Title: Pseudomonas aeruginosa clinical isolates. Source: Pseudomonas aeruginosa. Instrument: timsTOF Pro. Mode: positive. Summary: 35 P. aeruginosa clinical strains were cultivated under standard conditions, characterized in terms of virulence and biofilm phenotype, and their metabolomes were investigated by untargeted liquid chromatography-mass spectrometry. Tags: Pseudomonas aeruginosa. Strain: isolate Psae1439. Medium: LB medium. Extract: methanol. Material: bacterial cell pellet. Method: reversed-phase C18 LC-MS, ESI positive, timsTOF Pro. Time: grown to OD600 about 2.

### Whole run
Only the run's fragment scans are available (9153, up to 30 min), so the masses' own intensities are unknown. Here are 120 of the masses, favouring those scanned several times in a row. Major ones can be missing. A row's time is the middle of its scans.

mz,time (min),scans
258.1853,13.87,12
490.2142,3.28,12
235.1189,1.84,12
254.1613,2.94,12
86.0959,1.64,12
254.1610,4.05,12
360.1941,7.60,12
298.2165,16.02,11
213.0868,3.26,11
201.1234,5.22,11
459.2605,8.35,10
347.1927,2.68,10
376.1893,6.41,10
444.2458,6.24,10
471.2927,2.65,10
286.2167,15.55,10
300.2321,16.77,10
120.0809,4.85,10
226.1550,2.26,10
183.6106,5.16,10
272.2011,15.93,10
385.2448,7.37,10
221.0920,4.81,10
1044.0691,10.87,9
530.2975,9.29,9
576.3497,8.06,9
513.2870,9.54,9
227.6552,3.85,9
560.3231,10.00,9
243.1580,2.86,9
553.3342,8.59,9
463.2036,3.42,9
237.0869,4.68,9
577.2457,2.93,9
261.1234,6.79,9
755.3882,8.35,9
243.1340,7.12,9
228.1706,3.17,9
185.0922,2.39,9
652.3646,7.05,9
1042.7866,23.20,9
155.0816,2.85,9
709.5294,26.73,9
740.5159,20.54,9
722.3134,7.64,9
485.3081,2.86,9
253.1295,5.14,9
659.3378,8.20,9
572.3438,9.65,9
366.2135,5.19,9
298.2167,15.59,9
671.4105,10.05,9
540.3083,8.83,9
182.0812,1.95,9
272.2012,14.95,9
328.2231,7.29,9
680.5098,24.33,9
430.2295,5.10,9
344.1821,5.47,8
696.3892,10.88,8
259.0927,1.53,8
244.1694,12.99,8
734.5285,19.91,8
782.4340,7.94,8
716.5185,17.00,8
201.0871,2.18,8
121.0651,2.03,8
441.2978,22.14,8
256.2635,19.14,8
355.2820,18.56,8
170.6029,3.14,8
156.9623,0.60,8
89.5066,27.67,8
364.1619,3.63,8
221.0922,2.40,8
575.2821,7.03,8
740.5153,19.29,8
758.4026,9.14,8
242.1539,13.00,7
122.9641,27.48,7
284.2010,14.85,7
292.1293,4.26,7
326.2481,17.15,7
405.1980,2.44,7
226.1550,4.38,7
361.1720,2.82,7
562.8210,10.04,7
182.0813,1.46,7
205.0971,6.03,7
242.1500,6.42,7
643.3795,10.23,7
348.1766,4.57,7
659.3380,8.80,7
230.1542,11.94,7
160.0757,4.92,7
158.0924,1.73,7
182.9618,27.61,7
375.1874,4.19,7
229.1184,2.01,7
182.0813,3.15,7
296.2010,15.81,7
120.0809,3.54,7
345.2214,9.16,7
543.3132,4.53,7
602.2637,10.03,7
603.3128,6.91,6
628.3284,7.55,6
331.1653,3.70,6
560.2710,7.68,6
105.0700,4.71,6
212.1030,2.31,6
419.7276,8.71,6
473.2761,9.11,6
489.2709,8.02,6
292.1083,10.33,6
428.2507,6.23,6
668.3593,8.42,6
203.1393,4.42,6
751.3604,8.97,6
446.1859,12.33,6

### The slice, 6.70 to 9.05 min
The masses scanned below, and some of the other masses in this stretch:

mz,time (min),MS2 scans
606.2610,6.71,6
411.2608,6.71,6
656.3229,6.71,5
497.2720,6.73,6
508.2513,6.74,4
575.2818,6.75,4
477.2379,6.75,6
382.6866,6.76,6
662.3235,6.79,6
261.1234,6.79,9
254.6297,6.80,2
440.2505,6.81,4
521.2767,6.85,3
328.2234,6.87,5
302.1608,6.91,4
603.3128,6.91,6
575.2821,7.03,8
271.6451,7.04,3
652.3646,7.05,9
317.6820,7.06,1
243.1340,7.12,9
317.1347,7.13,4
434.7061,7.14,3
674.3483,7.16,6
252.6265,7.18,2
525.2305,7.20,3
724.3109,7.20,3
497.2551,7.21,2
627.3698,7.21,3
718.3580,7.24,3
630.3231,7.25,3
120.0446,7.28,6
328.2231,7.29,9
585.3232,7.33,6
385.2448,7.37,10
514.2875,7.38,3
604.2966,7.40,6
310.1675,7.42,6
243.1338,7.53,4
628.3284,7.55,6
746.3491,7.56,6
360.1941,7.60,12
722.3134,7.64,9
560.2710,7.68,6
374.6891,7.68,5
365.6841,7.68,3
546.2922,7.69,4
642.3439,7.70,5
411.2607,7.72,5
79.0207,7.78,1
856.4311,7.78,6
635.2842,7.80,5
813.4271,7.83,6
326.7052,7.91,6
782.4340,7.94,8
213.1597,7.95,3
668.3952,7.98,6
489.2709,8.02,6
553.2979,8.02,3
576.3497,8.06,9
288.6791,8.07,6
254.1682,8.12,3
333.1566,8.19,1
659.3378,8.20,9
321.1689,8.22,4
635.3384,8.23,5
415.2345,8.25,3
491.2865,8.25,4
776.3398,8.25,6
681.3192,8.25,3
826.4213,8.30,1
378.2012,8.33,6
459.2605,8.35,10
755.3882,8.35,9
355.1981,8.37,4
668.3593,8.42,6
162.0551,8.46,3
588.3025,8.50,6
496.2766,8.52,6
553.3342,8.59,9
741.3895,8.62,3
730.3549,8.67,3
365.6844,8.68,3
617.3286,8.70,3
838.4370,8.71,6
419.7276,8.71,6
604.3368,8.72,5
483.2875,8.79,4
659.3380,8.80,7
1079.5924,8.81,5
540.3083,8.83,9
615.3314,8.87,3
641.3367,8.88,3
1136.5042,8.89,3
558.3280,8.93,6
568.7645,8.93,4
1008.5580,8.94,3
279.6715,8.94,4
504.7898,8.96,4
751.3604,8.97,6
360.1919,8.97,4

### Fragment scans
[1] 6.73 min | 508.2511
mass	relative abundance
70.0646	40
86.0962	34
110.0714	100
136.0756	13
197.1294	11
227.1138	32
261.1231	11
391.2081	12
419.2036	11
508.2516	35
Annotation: Likely formula C22H33N7O7 ([M+H]+, ion C22H34N7O7+).
Candidates for C22H33N7O7 [M+H]+, with the chance of each:
  CCC(C)C(NC(=O)CNC(=O)C1CCC(=O)N1)C(=O)NC(Cc1cnc[nH]1)C(=O)NC(C)C(=O)O (in silico) (0.09)
  CC(C)CC(NC(=O)CNC(=O)C1CCC(=O)N1)C(=O)NC(Cc1cnc[nH]1)C(=O)NC(C)C(=O)O (in silico) (0.03)
  something else (0.88)
Peaks:
  508.2516 C22H34N7O7+ (precursor)
  419.2036 C19H27N6O5+ loss of C3H7NO2
  391.2081 C18H27N6O4+
  261.1231 C14H17N2O3+
  197.1294 C10H17N2O2+
  136.0756 C8H10NO+
  110.0714 C5H8N3+
  86.0962 C5H12N+
  70.0646 C4H8N+

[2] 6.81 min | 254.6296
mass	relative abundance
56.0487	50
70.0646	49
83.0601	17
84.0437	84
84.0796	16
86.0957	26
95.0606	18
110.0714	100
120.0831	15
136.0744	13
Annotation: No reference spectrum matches. No confident formula.

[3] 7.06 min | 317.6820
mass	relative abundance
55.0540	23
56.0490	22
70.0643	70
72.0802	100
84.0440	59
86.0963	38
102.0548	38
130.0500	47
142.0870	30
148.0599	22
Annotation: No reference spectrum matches. No confident formula. Low-mass fragments fit 102.0548 C4H8NO2+, 86.0963 C5H12N+, 84.0440 C4H6NO+, 72.0802 C4H10N+, 56.0490 C3H6N+, 55.0540 C4H7+. Commonly read as 86.0963 (leucine or isoleucine immonium), 84.0440 (glutamate or glutamine fragment), though other structures fit.

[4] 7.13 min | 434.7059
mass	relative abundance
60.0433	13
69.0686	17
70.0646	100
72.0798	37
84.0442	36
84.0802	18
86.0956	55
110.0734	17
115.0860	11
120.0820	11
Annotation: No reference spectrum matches. No confident formula. Low-mass fragments fit 115.0860 C5H11N2O+, 84.0802 C5H10N+, 84.0442 C4H6NO+, 70.0646 C4H8N+. Commonly read as 84.0802 (lysine or pipecolate immonium), 84.0442 (glutamate or glutamine fragment), 70.0646 (proline immonium), though other structures fit.

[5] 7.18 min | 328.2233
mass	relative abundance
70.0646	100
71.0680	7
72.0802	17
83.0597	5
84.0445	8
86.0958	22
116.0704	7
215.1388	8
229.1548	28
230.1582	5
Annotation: Likely formula C16H29N3O4 ([M+H]+, ion C16H30N3O4+). Likely class: Carboxylic acids and derivatives.
Candidates for C16H29N3O4 [M+H]+, with the chance of each:
  CCC(C)C(NC(=O)C1CCCN1C(=O)C(N)C(C)C)C(=O)O (0.07)
  Diprotin B, CC(C)CC(NC(=O)C1CCCN1C(=O)C(N)C(C)C)C(=O)O (0.03)
  something else (0.90)
Peaks:
  229.1548 C11H21N2O3+ loss of C5H9NO
  215.1388 C10H19N2O3+
  116.0704 C5H10NO2+
  86.0958 C5H12N+
  84.0445 C4H6NO+
  83.0597 C4H7N2+
  72.0802 C4H10N+
  70.0646 C4H8N+

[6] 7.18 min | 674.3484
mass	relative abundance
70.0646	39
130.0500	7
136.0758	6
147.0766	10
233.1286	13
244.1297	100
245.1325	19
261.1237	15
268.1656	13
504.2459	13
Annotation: Likely formula C30H49N7O9 ([M+Na]+, ion C30H49N7NaO9+). This ion alone may not settle the call.
Peaks:
  268.1656 C13H22N3O3+
  261.1237 C14H17N2O3+
  233.1286 C13H17N2O2+
  147.0766 C5H11N2O3+
  136.0758 C8H10NO+
  130.0500 C5H8NO3+
  70.0646 C4H8N+

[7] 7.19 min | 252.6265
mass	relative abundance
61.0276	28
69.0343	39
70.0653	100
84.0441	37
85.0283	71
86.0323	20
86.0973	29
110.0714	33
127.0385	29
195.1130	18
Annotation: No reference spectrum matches. No confident formula.

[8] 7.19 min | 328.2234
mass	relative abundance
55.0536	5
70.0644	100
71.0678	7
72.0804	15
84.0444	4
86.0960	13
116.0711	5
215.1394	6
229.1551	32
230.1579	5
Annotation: Likely formula C16H29N3O4 ([M+H]+, ion C16H30N3O4+).
Candidates for C16H29N3O4 [M+H]+, with the chance of each:
  Ile-Pro-Val, CCC(C)C(N)C(=O)N1CCCC1C(=O)NC(C(=O)O)C(C)C (0.28)
  Leu-Pro-Val, CC(C)CC(N)C(=O)N1CCCC1C(=O)NC(C(=O)O)C(C)C (0.10)
  CCC(C)C(NC(=O)C1CCCN1C(=O)C(N)C(C)C)C(=O)O (0.03)
  something else (0.59)
Peaks:
  229.1551 C11H21N2O3+ loss of C5H9NO
  215.1394 C10H19N2O3+
  116.0711 C5H10NO2+
  86.0960 C5H12N+
  84.0444 C4H6NO+
  72.0804 C4H10N+
  70.0644 C4H8N+
  55.0536 C4H7+

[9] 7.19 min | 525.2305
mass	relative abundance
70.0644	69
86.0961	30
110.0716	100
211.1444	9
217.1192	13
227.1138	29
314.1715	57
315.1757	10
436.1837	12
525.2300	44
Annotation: Likely formula C22H32N6O9 ([M+H]+, ion C22H33N6O9+).
Peaks:
  525.2300 C22H33N6O9+ (precursor)
  436.1837 C19H26N5O7+ loss of C3H7NO2
  314.1715 C14H24N3O5+
  211.1444 C11H19N2O2+
  110.0716 C5H8N3+
  86.0961 C5H12N+
  70.0644 C4H8N+

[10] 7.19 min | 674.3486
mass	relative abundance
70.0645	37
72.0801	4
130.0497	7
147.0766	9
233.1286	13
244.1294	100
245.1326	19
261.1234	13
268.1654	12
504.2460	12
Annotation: Likely formula C30H49N7O9 ([M+Na]+, ion C30H49N7NaO9+). This ion alone may not settle the call.
Peaks:
  268.1654 C13H22N3O3+
  261.1234 C14H17N2O3+
  233.1286 C13H17N2O2+
  147.0766 C5H11N2O3+
  130.0497 C5H8NO3+
  72.0801 C4H10N+
  70.0645 C4H8N+

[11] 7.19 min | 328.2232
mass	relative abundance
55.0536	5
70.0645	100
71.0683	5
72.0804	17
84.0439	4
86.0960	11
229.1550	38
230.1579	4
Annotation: Tentatively Diprotin B, CC(C)CC(NC(=O)C1CCCN1C(=O)C(N)C(C)C)C(=O)O or a related isomer (C16H29N3O4, [M+H]+). Likely class: Carboxylic acids and derivatives.
Candidates for C16H29N3O4 [M+H]+, with the chance of each:
  Diprotin B, CC(C)CC(NC(=O)C1CCCN1C(=O)C(N)C(C)C)C(=O)O (0.30)
  CCC(C)C(NC(=O)C1CCCN1C(=O)C(N)C(C)C)C(=O)O (0.11)
  something else (0.59)
Peaks:
  229.1550 C11H21N2O3+ loss of C5H9NO
  86.0960 C5H12N+
  84.0439 C4H6NO+
  72.0804 C4H10N+
  70.0645 C4H8N+
  55.0536 C4H7+

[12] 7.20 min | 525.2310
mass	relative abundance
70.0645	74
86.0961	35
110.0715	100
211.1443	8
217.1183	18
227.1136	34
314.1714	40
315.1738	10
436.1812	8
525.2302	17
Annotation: Likely formula C22H32N6O9 ([M+H]+, ion C22H33N6O9+).
Peaks:
  525.2302 C22H33N6O9+ (precursor)
  436.1812 C19H26N5O7+ loss of C3H7NO2
  314.1714 C14H24N3O5+
  217.1183 C9H17N2O4+
  211.1443 C11H19N2O2+
  110.0715 C5H8N3+
  86.0961 C5H12N+
  70.0645 C4H8N+

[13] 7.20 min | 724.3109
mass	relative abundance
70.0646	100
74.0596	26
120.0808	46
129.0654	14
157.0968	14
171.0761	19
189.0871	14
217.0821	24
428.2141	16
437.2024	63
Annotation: Likely formula C31H45N7O13 ([M+H]+, ion C31H46N7O13+). Likely class: Polypeptides.
Candidates for C31H45N7O13 [M+H]+, with the chance of each:
  CC(NC(=O)C(CC(=O)O)NC(=O)C(N)C(C)O)C(=O)N1CCCC1C(=O)NC(CO)C(=O)NC(Cc1ccccc1)C(=O)NC(CO)C(=O)O (in silico) (0.20)
  something else (0.80)
Peaks:
  217.0821 C8H13N2O5+
  189.0871 C7H13N2O4+
  171.0761 C7H11N2O3+
  157.0968 C7H13N2O2+
  129.0654 C5H9N2O2+
  120.0808 C8H10N+
  74.0596 C3H8NO+
  70.0646 C4H8N+

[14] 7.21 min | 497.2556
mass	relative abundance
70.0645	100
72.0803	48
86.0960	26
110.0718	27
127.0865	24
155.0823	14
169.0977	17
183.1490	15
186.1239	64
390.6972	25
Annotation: Ion formula probably C21H38N4NaO8+. This ion alone may not settle the call.
Peaks:
  186.1239 C8H16N3O2+
  183.1490 C10H19N2O+
  169.0977 C8H13N2O2+
  127.0865 C6H11N2O+
  110.0718 C5H8N3+
  86.0960 C5H12N+
  72.0803 C4H10N+
  70.0645 C4H8N+

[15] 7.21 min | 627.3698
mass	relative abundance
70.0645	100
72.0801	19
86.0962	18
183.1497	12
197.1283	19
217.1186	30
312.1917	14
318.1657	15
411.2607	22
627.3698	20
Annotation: Tentatively CCC(C)C(NC(=O)C1CCCN1C(=O)C(N)C(C)C)C(=O)NC(C(=O)N1CCCC1C(=O)NC(C(=O)O)C(C)O)C(C)O or a related isomer (C29H50N6O9, [M+H]+). Likely class: Polypeptides.
Candidates for C29H50N6O9 [M+H]+, with the chance of each:
  CCC(C)C(NC(=O)C1CCCN1C(=O)C(N)C(C)C)C(=O)NC(C(=O)N1CCCC1C(=O)NC(C(=O)O)C(C)O)C(C)O (0.12)
  CC(C)CC(NC(=O)C1CCCN1C(=O)C(N)C(C)C)C(=O)NC(C(=O)N1CCCC1C(=O)NC(C(=O)O)C(C)O)C(C)O (in silico) (0.03)
  something else (0.85)
Peaks:
  627.3698 C29H51N6O9+ (precursor)
  318.1657 C13H24N3O6+
  312.1917 C15H26N3O4+
  217.1186 C9H17N2O4+
  197.1283 C10H17N2O2+
  183.1497 C10H19N2O+
  86.0962 C5H12N+
  72.0801 C4H10N+
  70.0645 C4H8N+

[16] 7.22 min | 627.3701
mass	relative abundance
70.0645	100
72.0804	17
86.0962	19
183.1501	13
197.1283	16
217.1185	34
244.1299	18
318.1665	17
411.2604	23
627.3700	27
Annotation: Tentatively CCC(C)C(NC(=O)C1CCCN1C(=O)C(N)C(C)C)C(=O)NC(C(=O)N1CCCC1C(=O)NC(C(=O)O)C(C)O)C(C)O or a related isomer (C29H50N6O9, [M+H]+). Likely class: Polypeptides.
Candidates for C29H50N6O9 [M+H]+, with the chance of each:
  CCC(C)C(NC(=O)C1CCCN1C(=O)C(N)C(C)C)C(=O)NC(C(=O)N1CCCC1C(=O)NC(C(=O)O)C(C)O)C(C)O (0.12)
  CC(C)CC(NC(=O)C1CCCN1C(=O)C(N)C(C)C)C(=O)NC(C(=O)N1CCCC1C(=O)NC(C(=O)O)C(C)O)C(C)O (in silico) (0.03)
  something else (0.85)
Peaks:
  627.3700 C29H51N6O9+ (precursor)
  318.1665 C13H24N3O6+
  244.1299 C10H18N3O4+
  217.1185 C9H17N2O4+
  197.1283 C10H17N2O2+
  183.1501 C10H19N2O+
  86.0962 C5H12N+
  72.0804 C4H10N+
  70.0645 C4H8N+

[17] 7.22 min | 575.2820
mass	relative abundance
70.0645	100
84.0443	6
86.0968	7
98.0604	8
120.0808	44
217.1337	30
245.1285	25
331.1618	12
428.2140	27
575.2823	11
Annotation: [M+H]+ of C27H38N6O8; probably NC(=O)CCC(NC(=O)C1CCCN1C(=O)C1CCCN1C(=O)C(N)Cc1ccccc1)C(=O)NC(CO)C(=O)O or a near isomer. Likely class: Polypeptides.
Peaks:
  575.2823 C27H39N6O8+ (precursor)
  428.2140 C18H30N5O7+
  331.1618 C13H23N4O6+
  245.1285 C14H17N2O2+
  217.1337 C13H17N2O+
  120.0808 C8H10N+
  98.0604 C5H8NO+
  86.0968 C5H12N+
  84.0443 C4H6NO+
  70.0645 C4H8N+

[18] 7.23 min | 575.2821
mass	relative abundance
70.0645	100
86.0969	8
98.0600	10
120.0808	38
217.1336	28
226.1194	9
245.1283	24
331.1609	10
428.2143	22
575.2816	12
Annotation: [M+H]+ of C27H38N6O8; probably NC(=O)CCC(NC(=O)C1CCCN1C(=O)C1CCCN1C(=O)C(N)Cc1ccccc1)C(=O)NC(CO)C(=O)O or a near isomer. Likely class: Polypeptides.
Peaks:
  575.2816 C27H39N6O8+ (precursor)
  428.2143 C18H30N5O7+
  331.1609 C13H23N4O6+
  245.1283 C14H17N2O2+
  226.1194 C10H16N3O3+
  217.1336 C13H17N2O+
  120.0808 C8H10N+
  98.0600 C5H8NO+
  86.0969 C5H12N+
  70.0645 C4H8N+

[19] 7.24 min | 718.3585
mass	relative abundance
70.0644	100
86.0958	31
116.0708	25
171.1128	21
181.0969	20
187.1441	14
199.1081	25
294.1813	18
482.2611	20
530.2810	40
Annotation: Ion formula probably C30H52N7O13+. A better scan would help confirm this.
Peaks:
  294.1813 C15H24N3O3+
  199.1081 C9H15N2O3+
  187.1441 C9H19N2O2+
  181.0969 C9H13N2O2+
  171.1128 C8H15N2O2+
  116.0708 C5H10NO2+
  86.0958 C5H12N+
  70.0644 C4H8N+

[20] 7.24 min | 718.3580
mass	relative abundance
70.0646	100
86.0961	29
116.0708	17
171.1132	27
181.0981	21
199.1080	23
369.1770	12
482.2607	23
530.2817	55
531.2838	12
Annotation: Ion formula probably C30H52N7O13+. A better scan would help confirm this.
Peaks:
  199.1080 C9H15N2O3+
  181.0981 C9H13N2O2+
  171.1132 C8H15N2O2+
  116.0708 C5H10NO2+
  86.0961 C5H12N+
  70.0646 C4H8N+

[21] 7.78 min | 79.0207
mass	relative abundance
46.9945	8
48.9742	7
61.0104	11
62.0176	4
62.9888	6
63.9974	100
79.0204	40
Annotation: Likely Dimethyl sulfoxide, C[S+](C)[O-] (C2H6OS, [M+H]+).
Candidates for C2H6OS [M+H]+, with the chance of each:
  Dimethyl sulfoxide, C[S+](C)[O-] (0.78)
  something else (0.22)
Peaks:
  79.0204 C2H7OS+ (precursor)
  61.0104 C2H5S+ loss of H2O
  48.9742 HOS+ loss of C2H6
  46.9945 CH3S+ loss of CH4O

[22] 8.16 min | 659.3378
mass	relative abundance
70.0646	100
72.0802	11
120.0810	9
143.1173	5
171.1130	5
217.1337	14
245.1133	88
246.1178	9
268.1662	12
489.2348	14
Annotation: [M+H]+ of C32H46N6O9; probably CC(NC(=O)C(N)C(C)C)C(=O)N1CCCC1C(=O)NC(Cc1ccccc1)C(=O)N1CCCC1C(=O)NC(CCC(=O)O)C(=O)O or a near isomer. Likely class: Carboxylic acids and derivatives.
Peaks:
  489.2348 C24H33N4O7+
  268.1662 C13H22N3O3+
  245.1133 C10H17N2O5+
  217.1337 C13H17N2O+
  171.1130 C8H15N2O2+
  143.1173 C7H15N2O+
  120.0810 C8H10N+
  72.0802 C4H10N+
  70.0646 C4H8N+

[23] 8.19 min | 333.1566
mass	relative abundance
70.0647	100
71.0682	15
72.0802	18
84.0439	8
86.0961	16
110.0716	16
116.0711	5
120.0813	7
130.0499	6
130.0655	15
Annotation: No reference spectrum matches. No confident formula. Low-mass fragments fit 130.0655 C9H8N+, 130.0499 C5H8NO3+, 120.0813 C8H10N+, 86.0961 C5H12N+, 84.0439 C4H6NO+, 72.0802 C4H10N+, 70.0647 C4H8N+. Commonly read as 86.0961 (leucine or isoleucine immonium), 70.0647 (proline immonium), though other structures fit.

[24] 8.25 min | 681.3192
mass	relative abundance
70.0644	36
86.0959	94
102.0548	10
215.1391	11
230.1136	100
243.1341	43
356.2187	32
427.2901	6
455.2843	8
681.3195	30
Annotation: Comes out with scan 22, and the two masses fit one molecule, C32H46N6O9, as [M+H]+ there and [M+Na]+ here. Tentatively CC(NC(=O)C(N)C(C)C)C(=O)N1CCCC1C(=O)NC(Cc1ccccc1)C(=O)N1CCCC1C(=O)NC(CCC(=O)O)C(=O)O or a related isomer (C32H46N6O9, [M+Na]+). Likely class: Carboxylic acids and derivatives. This ion alone may not settle the call.
Peaks:
  681.3195 C32H46N6NaO9+ (precursor)
  230.1136 C9H16N3O4+
  215.1391 C10H19N2O3+
  102.0548 C4H8NO2+
  86.0959 C5H12N+
  70.0644 C4H8N+

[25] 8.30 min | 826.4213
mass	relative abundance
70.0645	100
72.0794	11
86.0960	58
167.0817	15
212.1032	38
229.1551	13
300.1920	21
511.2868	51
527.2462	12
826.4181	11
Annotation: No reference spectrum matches. No confident formula. Low-mass fragments fit 167.0817 C8H11N2O2+, 86.0960 C5H12N+, 70.0645 C4H8N+. Commonly read as 86.0960 (leucine or isoleucine immonium), 70.0645 (proline immonium), though other structures fit.

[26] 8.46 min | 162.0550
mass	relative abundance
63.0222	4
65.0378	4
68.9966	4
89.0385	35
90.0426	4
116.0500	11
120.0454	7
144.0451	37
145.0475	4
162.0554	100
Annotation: Tentatively 2,4-Quinolinediol, Oc1cc(O)c2ccccc2n1 (C9H7NO2, [M+H]+). Likely class: Quinolines and derivatives.
Candidates for C9H7NO2 [M+H]+, with the chance of each:
  2,4-Quinolinediol, Oc1cc(O)c2ccccc2n1 (0.59)
  2,8-Quinolinediol, O=c1ccc2cccc(O)c2[nH]1 (0.04)
  something else (0.37)
Peaks:
  144.0451 C9H6NO+ loss of H2O
  120.0454 C7H6NO+ loss of C2H2O
  116.0500 C8H6N+ loss of CH2O2
  89.0385 C7H5+ loss of C2H3NO2
  68.9966 C3HO2+ loss of C6H7N
  65.0378 C5H5+ loss of C4H3NO2
  63.0222 C5H3+ loss of C4H5NO2

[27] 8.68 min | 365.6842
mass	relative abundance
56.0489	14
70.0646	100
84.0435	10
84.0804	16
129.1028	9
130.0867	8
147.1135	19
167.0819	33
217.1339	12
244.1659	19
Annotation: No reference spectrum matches. No confident formula. Low-mass fragments fit 130.0867 C6H12NO2+, 129.1028 C6H13N2O+, 84.0804 C5H10N+, 70.0646 C4H8N+, 56.0489 C3H6N+. Commonly read as 84.0804 (lysine or pipecolate immonium), 70.0646 (proline immonium), though other structures fit.

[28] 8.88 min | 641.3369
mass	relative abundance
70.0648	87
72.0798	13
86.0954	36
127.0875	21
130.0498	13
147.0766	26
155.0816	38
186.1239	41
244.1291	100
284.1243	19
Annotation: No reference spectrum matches. No confident formula. Low-mass fragments fit 155.0816 C7H11N2O2+, 147.0766 C5H11N2O3+, 130.0498 C5H8NO3+, 70.0648 C4H8N+. Commonly read as 70.0648 (proline immonium), though other structures fit.

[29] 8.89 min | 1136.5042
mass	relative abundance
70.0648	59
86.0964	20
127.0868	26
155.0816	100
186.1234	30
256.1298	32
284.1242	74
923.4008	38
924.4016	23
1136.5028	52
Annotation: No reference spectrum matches. No confident formula. Low-mass fragments fit 155.0816 C7H11N2O2+, 127.0868 C6H11N2O+, 86.0964 C5H12N+, 70.0648 C4H8N+. Commonly read as 86.0964 (leucine or isoleucine immonium), 70.0648 (proline immonium), though other structures fit.

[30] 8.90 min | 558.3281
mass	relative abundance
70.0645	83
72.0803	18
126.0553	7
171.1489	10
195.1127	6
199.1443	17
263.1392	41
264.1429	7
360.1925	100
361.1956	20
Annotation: [M+H]+ of C29H43N5O6; probably CC(C)C(N)C(=O)NC(C(=O)N1CCCC1C(=O)N1CCCC1C(=O)NC(Cc1ccccc1)C(=O)O)C(C)C or a near isomer. Likely class: Polypeptides.
Peaks:
  360.1925 C19H26N3O4+
  263.1392 C14H19N2O3+
  199.1443 C10H19N2O2+
  195.1127 C10H15N2O2+
  171.1489 C9H19N2O+
  126.0553 C6H8NO2+
  72.0803 C4H10N+
  70.0645 C4H8N+

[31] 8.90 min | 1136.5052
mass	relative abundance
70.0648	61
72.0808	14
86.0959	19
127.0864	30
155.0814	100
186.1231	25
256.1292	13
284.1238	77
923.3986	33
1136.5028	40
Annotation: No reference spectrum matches. No confident formula. Low-mass fragments fit 86.0959 C5H12N+, 72.0808 C4H10N+, 70.0648 C4H8N+. Commonly read as 86.0959 (leucine or isoleucine immonium), 70.0648 (proline immonium), though other structures fit.

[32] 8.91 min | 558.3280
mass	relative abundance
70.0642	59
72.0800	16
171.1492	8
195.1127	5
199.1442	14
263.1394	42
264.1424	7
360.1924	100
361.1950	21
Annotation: [M+H]+ of C29H43N5O6; probably CC(C)C(N)C(=O)NC(C(=O)N1CCCC1C(=O)N1CCCC1C(=O)NC(Cc1ccccc1)C(=O)O)C(C)C or a near isomer. Likely class: Polypeptides.
Peaks:
  360.1924 C19H26N3O4+
  263.1394 C14H19N2O3+
  199.1442 C10H19N2O2+
  195.1127 C10H15N2O2+
  171.1492 C9H19N2O+
  72.0800 C4H10N+

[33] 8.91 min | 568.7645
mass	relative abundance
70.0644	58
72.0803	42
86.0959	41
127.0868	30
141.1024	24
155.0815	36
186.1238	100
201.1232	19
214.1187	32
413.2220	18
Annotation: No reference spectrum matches. No confident formula. Low-mass fragments fit 141.1024 C7H13N2O+, 127.0868 C6H11N2O+, 86.0959 C5H12N+, 72.0803 C4H10N+, 70.0644 C4H8N+. Commonly read as 86.0959 (leucine or isoleucine immonium), 70.0644 (proline immonium), though other structures fit.

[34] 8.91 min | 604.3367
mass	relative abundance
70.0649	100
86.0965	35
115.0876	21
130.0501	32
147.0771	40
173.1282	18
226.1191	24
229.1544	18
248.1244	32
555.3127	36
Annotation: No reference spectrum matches. No confident formula. Low-mass fragments fit 130.0501 C5H8NO3+, 86.0965 C5H12N+, 70.0649 C4H8N+. Commonly read as 86.0965 (leucine or isoleucine immonium), 70.0649 (proline immonium), though other structures fit.

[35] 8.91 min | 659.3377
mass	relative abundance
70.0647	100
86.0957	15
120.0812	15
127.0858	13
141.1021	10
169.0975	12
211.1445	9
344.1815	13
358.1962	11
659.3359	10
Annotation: Likely formula C32H46N6O9 ([M+H]+, ion C32H47N6O9+). A better scan would help confirm this.
Candidates for C32H46N6O9 [M+H]+, with the chance of each:
  CC(N)C(=O)N1CCCC1C(=O)NC(Cc1ccccc1)C(=O)N1CCCC1C(=O)NC(CCC(=O)O)C(=O)NC(C(=O)O)C(C)C (in silico) (0.17)
  something else (0.83)
Peaks:
  659.3359 C32H47N6O9+ (precursor)
  344.1815 C15H26N3O6+
  211.1445 C11H19N2O2+
  169.0975 C8H13N2O2+
  141.1021 C7H13N2O+
  127.0858 C6H11N2O+
  120.0812 C8H10N+
  86.0957 C5H12N+
  70.0647 C4H8N+

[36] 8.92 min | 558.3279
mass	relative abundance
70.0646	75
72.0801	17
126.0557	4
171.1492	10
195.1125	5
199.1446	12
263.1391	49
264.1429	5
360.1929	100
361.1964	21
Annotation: [M+H]+ of C29H43N5O6; probably CC(C)C(N)C(=O)NC(C(=O)N1CCCC1C(=O)N1CCCC1C(=O)NC(Cc1ccccc1)C(=O)O)C(C)C or a near isomer. Likely class: Polypeptides.
Peaks:
  360.1929 C19H26N3O4+
  263.1391 C14H19N2O3+
  199.1446 C10H19N2O2+
  195.1125 C10H15N2O2+
  171.1492 C9H19N2O+
  126.0557 C6H8NO2+
  72.0801 C4H10N+
  70.0646 C4H8N+

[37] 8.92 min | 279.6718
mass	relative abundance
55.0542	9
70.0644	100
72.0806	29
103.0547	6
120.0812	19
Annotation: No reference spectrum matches. No confident formula. Low-mass fragments fit 72.0806 C4H10N+, 70.0644 C4H8N+, 55.0542 C4H7+. Commonly read as 70.0644 (proline immonium), though other structures fit.

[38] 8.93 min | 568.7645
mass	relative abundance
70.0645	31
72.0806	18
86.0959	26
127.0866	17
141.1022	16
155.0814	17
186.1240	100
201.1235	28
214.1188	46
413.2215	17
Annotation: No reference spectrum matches. No confident formula. Low-mass fragments fit 127.0866 C6H11N2O+, 86.0959 C5H12N+, 72.0806 C4H10N+, 70.0645 C4H8N+. Commonly read as 86.0959 (leucine or isoleucine immonium), 70.0645 (proline immonium), though other structures fit.

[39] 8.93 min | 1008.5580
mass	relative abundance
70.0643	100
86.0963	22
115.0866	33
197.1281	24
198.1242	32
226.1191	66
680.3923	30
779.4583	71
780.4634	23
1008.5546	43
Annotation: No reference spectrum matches. No confident formula. Low-mass fragments fit 115.0866 C5H11N2O+, 86.0963 C5H12N+. Commonly read as 86.0963 (leucine or isoleucine immonium), though other structures fit.

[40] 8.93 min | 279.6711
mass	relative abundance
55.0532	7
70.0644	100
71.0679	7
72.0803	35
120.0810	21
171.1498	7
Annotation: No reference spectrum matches. No confident formula. Low-mass fragments fit 72.0803 C4H10N+, 70.0644 C4H8N+. Commonly read as 70.0644 (proline immonium), though other structures fit.

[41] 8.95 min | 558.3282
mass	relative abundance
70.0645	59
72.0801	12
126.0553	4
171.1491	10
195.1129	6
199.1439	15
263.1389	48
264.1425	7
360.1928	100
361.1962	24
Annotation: [M+H]+ of C29H43N5O6; probably CC(C)C(N)C(=O)NC(C(=O)N1CCCC1C(=O)N1CCCC1C(=O)NC(Cc1ccccc1)C(=O)O)C(C)C or a near isomer. Likely class: Polypeptides.
Peaks:
  360.1928 C19H26N3O4+
  263.1389 C14H19N2O3+
  199.1439 C10H19N2O2+
  195.1129 C10H15N2O2+
  171.1491 C9H19N2O+
  126.0553 C6H8NO2+
  72.0801 C4H10N+
  70.0645 C4H8N+

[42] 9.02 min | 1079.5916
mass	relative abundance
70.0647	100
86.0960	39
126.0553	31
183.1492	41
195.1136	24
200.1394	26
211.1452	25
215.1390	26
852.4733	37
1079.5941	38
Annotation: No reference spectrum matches. No confident formula. Low-mass fragments fit 126.0553 C6H8NO2+, 86.0960 C5H12N+, 70.0647 C4H8N+. Commonly read as 86.0960 (leucine or isoleucine immonium), 70.0647 (proline immonium), though other structures fit.

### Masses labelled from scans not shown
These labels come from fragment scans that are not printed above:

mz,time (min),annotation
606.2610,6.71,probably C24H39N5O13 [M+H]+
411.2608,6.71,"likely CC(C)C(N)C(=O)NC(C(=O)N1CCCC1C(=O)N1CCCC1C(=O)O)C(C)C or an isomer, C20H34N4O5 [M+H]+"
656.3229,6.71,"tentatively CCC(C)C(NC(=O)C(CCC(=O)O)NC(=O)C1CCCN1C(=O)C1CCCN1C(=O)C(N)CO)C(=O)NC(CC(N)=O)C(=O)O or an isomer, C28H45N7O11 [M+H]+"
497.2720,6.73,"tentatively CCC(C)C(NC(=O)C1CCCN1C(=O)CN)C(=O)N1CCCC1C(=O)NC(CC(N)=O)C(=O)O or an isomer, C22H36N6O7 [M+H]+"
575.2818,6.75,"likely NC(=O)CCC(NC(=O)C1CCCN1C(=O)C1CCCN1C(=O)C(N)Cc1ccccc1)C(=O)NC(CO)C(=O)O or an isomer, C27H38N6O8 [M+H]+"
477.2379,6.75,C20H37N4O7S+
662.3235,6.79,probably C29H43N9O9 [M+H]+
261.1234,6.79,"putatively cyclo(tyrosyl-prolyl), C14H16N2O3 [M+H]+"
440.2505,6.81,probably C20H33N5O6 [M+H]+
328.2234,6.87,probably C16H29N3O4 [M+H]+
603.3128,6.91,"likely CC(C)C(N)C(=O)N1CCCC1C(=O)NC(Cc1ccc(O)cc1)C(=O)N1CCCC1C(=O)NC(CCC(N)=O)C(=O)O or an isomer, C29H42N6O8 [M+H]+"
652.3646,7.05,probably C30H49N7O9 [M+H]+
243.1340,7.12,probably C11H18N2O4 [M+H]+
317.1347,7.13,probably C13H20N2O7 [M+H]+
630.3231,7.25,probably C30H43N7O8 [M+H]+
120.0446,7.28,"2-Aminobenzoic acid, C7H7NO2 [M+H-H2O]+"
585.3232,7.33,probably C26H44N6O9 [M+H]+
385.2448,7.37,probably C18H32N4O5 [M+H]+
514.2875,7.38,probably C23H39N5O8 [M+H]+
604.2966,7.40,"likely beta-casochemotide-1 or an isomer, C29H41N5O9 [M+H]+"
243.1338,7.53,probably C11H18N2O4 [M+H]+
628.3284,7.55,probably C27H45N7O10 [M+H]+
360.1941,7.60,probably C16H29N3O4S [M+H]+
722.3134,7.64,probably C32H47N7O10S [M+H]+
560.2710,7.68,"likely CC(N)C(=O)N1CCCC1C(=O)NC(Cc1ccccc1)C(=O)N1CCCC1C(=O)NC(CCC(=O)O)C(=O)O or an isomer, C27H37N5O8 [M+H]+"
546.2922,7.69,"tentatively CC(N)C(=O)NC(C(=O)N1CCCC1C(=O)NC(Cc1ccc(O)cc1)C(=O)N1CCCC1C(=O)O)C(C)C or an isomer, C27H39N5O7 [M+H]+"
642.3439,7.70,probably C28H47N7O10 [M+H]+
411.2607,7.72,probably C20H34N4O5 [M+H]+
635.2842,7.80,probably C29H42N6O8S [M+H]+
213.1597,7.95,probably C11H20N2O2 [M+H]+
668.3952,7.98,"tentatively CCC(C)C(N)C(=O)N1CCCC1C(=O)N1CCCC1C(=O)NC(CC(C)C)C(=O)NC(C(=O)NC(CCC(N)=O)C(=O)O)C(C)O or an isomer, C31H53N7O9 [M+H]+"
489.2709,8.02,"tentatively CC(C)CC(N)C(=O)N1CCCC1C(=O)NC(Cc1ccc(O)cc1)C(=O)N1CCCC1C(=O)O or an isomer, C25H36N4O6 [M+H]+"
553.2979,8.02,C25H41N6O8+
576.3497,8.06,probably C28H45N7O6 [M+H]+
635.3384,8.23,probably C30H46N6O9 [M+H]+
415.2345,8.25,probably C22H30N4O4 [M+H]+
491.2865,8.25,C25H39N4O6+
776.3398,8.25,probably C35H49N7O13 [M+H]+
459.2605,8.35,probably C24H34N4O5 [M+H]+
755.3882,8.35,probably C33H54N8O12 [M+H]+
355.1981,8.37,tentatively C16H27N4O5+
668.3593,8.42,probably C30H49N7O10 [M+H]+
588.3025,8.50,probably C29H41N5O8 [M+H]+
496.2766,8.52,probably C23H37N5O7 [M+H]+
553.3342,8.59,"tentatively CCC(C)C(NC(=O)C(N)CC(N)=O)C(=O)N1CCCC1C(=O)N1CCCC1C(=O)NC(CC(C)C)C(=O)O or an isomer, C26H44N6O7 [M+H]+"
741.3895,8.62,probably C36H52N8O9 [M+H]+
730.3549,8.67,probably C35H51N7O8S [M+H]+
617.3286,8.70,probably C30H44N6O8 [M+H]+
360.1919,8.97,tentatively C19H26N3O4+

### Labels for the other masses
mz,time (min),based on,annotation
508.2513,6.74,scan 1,probably C22H33N7O7 [M+H]+
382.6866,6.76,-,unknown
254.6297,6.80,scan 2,unknown
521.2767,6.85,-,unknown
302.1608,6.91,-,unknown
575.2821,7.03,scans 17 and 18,"likely NC(=O)CCC(NC(=O)C1CCCN1C(=O)C1CCCN1C(=O)C(N)Cc1ccccc1)C(=O)NC(CO)C(=O)O or an isomer, C27H38N6O8 [M+H]+"
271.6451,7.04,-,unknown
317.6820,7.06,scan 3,unknown
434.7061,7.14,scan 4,unknown
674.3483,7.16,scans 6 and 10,probably C30H49N7O9 [M+Na]+
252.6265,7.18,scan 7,unknown
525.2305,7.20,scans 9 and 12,probably C22H32N6O9 [M+H]+
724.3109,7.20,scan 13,probably C31H45N7O13 [M+H]+
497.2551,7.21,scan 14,tentatively C21H38N4NaO8+
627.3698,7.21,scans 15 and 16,"tentatively CCC(C)C(NC(=O)C1CCCN1C(=O)C(N)C(C)C)C(=O)NC(C(=O)N1CCCC1C(=O)NC(C(=O)O)C(C)O)C(C)O or an isomer, C29H50N6O9 [M+H]+"
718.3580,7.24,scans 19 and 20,tentatively C30H52N7O13+
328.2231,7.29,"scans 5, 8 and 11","tentatively Diprotin B or an isomer, C16H29N3O4 [M+H]+"
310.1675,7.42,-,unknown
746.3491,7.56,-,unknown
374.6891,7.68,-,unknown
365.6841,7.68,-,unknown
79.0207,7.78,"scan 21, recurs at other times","likely Dimethyl sulfoxide, C2H6OS [M+H]+, usually a lab contaminant (perhaps background, or a peak's tail)"
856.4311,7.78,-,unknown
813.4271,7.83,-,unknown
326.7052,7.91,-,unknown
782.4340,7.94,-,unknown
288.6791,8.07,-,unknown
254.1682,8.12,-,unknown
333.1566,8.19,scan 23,unknown
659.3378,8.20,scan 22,"likely CC(NC(=O)C(N)C(C)C)C(=O)N1CCCC1C(=O)NC(Cc1ccccc1)C(=O)N1CCCC1C(=O)NC(CCC(=O)O)C(=O)O or an isomer, C32H46N6O9 [M+H]+"
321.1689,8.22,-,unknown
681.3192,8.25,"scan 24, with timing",probably [M+Na]+ of the molecule that gives 659.3378 (C32H46N6O9)
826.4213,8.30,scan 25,unknown
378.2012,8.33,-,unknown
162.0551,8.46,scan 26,"tentatively 2,4-Quinolinediol, C9H7NO2 [M+H]+"
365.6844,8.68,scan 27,unknown
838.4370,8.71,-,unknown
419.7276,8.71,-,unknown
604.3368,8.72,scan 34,unknown
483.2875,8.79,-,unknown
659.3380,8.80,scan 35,probably C32H46N6O9 [M+H]+
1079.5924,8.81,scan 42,unknown
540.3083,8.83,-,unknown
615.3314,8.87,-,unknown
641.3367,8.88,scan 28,unknown
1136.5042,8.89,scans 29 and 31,unknown
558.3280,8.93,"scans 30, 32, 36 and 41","likely CC(C)C(N)C(=O)NC(C(=O)N1CCCC1C(=O)N1CCCC1C(=O)NC(Cc1ccccc1)C(=O)O)C(C)C or an isomer, C29H43N5O6 [M+H]+"
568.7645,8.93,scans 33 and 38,unknown
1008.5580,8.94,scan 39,unknown
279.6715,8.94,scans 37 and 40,unknown
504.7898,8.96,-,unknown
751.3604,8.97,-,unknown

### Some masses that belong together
- At 8.20 min, 2 masses probably come from one molecule, likely CC(NC(=O)C(N)C(C)C)C(=O)N1CCCC1C(=O)NC(Cc1ccccc1)C(=O)N1CCCC1C(=O)NC(CCC(=O)O)C(=O)O or an isomer (C32H46N6O9): 659.3378 [M+H]+ and 681.3192 [M+Na]+.